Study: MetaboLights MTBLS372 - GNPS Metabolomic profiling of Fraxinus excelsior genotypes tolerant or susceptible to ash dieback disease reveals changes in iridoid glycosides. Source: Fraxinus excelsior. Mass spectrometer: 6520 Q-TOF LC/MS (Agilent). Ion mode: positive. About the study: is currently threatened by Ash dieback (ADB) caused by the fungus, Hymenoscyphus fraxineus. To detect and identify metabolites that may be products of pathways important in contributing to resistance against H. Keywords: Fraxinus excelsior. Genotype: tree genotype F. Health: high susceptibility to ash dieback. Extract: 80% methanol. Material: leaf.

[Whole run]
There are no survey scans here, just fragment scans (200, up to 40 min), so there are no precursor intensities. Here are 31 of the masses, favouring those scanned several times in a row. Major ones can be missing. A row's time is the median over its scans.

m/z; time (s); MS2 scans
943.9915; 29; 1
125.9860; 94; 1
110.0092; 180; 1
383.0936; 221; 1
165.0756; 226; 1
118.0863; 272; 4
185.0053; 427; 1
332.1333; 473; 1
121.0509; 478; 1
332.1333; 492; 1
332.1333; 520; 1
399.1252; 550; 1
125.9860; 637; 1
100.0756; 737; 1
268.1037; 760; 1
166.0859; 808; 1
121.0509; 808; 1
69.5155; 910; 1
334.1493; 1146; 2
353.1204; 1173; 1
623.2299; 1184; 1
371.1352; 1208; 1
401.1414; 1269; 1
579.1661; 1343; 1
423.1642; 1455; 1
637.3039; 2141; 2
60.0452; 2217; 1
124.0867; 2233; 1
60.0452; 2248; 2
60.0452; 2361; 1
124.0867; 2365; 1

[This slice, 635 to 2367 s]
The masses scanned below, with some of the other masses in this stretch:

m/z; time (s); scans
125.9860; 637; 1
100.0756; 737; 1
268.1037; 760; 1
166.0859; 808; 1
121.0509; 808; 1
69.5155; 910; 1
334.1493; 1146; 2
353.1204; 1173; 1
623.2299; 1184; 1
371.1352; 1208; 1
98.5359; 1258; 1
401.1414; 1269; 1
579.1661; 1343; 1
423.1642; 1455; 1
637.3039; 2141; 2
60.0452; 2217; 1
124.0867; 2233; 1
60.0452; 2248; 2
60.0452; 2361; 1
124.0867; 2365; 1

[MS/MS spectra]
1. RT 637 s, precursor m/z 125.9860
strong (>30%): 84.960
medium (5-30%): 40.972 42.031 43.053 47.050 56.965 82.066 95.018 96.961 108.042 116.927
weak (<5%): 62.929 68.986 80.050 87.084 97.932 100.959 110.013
Formula: undetermined. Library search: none.

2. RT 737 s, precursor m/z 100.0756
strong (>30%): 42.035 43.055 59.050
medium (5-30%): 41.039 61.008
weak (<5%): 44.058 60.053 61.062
Ion formula C5H10NO+; adduct and structure open. (p = 0.95).
Assigned peaks:
- 41.039 C3H5+ loss of C2H5NO
- 42.035 C2H4N+ loss of C3H6O
- 43.055 C3H7+ loss of C2H3NO
- 59.050 C3H7O+ loss of C2H3N

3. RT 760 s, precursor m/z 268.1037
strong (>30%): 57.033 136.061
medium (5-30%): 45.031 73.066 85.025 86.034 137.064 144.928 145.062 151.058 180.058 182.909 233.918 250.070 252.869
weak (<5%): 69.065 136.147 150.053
Tentatively Adenosine, Nc1ncnc2c1ncn2C1OC(CO)C(O)C1O or a related isomer (C10H13N5O4, [M+H]+). (p = 0.62). Likely class: Purine nucleosides.
Structure candidates for C10H13N5O4 [M+H]+, most likely first:
- 26% Adenosine, Nc1ncnc2c1ncn2C1OC(CO)C(O)C1O
- 11% 2-(hydroxymethyl)-5-(2-imino-1H-purin-9-yl)oxolane-3,4-diol, N=c1nc2c(c[nH]1)ncn2C1OC(CO)C(O)C1O
- 63% none of these
Assigned peaks:
- 57.033 C3H5O+
- 136.061 C5H6N5+
- 250.070 C10H10N4O4+•

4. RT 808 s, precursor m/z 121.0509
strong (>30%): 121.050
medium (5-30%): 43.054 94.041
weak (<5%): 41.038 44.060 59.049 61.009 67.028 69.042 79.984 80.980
Ion formula C5H5N4+; adduct and structure open.

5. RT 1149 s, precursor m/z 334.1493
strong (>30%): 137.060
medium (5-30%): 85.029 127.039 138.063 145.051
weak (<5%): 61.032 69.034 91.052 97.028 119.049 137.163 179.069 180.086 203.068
[M+NH4]+ of C14H20O8. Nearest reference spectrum 2-Hydroxy-4-(2-hydroxyethyl)phenyl-beta-D-glucopyranoside, OCCc1ccc(OC2OC(CO)C(O)C(O)C2O)c(O)c1; the fit is partial, so an isomer is as likely.
Assigned peaks:
- 127.039 C6H7O3+
- 137.060 C8H9O2+
- 179.069 C10H11O3+
- 180.086 C6H14NO5+

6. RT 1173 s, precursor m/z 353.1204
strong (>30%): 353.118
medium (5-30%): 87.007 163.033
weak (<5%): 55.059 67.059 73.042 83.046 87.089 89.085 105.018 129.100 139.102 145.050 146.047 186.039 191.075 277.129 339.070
By mass alone: 105.018 C3H5O4+, 87.007 C3H3O3+. Formula: undetermined. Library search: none.

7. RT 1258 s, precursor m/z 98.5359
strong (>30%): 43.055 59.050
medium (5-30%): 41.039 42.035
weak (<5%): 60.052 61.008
Formula: undetermined. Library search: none.

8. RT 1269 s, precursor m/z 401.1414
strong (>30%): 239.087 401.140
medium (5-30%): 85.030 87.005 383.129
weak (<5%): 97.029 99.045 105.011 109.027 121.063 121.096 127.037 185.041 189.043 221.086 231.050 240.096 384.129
Ion C16H26NaO10+, likely [M+Na]+ of C16H26O10; structure open. (p = 0.76).
Assigned peaks:
- 87.005 CH4NaO3+
- 97.029 C5H5O2+
- 109.027 C4H6NaO2+
- 121.063 C6H10NaO+
- 127.037 C6H7O3+
- 185.041 C6H10NaO5+
- 231.050 C9H11O7+
- 239.087 C10H16NaO5+
- 383.129 C16H24NaO9+ loss of H2O
- 401.140 C16H26NaO10+ (precursor)

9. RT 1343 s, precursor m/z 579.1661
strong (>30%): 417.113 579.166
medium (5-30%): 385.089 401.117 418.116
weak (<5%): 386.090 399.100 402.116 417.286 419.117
Ion C25H32NaO14+, likely [M+Na]+ of C25H32O14; structure open. (p = 0.96). Likely class: Prenol lipids.
Structure candidates for C25H32O14 [M+Na]+, most likely first:
- 9% CC=C1C(OC2OC(CO)C(O)C(O)C2O)OC=C(C(=O)OC)C1CC(=O)OCC(O)c1ccc(O)c(O)c1
- 9% 10-Hydroxyoleuropein, COC(=O)C1=COC(OC2OC(CO)C(O)C(O)C2O)C(=CCO)C1CC(=O)OCCc1ccc(O)c(O)c1
- 82% none of these
Assigned peaks:
- 385.089 C18H18NaO8+
- 401.117 C19H22NaO8+
- 417.113 C19H22NaO9+
- 579.166 C25H32NaO14+ (precursor)

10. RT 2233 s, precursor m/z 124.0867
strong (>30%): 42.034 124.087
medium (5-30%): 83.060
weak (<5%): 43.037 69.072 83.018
Ion C6H10N3+, likely [M+H]+ of C6H9N3; structure open. (p = 0.91).
Structure candidates for C6H9N3 [M+H]+, most likely first:
- 25% 2,4,6-trimethyl-1,3,5-triazine, Cc1nc(C)nc(C)n1
- 10% 3,3'-Iminobispropanenitrile, N#CCCNCCC#N
- 3% 2,5-dimethylpyrimidin-4-amine, Cc1ncc(C)c(N)n1
- 62% none of these
Assigned peaks:
- 42.034 C2H4N+ loss of C4H6N2
- 83.060 C4H7N2+ loss of C2H3N
- 124.087 C6H10N3+ (precursor)

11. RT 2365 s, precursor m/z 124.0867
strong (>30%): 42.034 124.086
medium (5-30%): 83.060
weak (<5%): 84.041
Ion C6H10N3+, likely [M+H]+ of C6H9N3; structure open. (p = 0.92).
Structure candidates for C6H9N3 [M+H]+, most likely first:
- 25% 2,4,6-trimethyl-1,3,5-triazine, Cc1nc(C)nc(C)n1
- 10% 3,3'-Iminobispropanenitrile, N#CCCNCCC#N
- 3% 2,5-dimethylpyrimidin-4-amine, Cc1ncc(C)c(N)n1
- 62% none of these
Assigned peaks:
- 42.034 C2H4N+ loss of C4H6N2
- 83.060 C4H7N2+ loss of C2H3N
- 124.086 C6H10N3+ (precursor)

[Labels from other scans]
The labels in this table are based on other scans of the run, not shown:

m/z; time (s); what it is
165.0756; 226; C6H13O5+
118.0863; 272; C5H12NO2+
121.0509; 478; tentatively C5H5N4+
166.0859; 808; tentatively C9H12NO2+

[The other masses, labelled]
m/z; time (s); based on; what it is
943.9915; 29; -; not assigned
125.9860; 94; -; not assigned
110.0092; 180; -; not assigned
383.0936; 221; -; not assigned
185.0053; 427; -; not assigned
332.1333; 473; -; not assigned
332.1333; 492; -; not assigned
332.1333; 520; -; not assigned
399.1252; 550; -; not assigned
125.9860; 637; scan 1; not assigned
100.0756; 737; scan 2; C5H10NO+
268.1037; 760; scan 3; tentatively Adenosine or an isomer, C10H13N5O4 [M+H]+
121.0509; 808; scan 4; probably C5H5N4+
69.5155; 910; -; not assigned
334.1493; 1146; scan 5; tentatively 2-Hydroxy-4-(2-hydroxyethyl)phenyl-beta-D-glucopyranoside or an isomer, C14H20O8 [M+NH4]+
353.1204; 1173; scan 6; not assigned
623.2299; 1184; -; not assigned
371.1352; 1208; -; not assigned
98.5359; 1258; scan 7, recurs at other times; not assigned (perhaps background, or a peak's tail)
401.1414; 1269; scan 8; probably C16H26O10 [M+Na]+
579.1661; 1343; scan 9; probably C25H32O14 [M+Na]+
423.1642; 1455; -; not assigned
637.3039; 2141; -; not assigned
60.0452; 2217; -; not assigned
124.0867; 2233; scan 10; probably C6H9N3 [M+H]+
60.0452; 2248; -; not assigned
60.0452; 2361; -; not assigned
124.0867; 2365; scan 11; probably C6H9N3 [M+H]+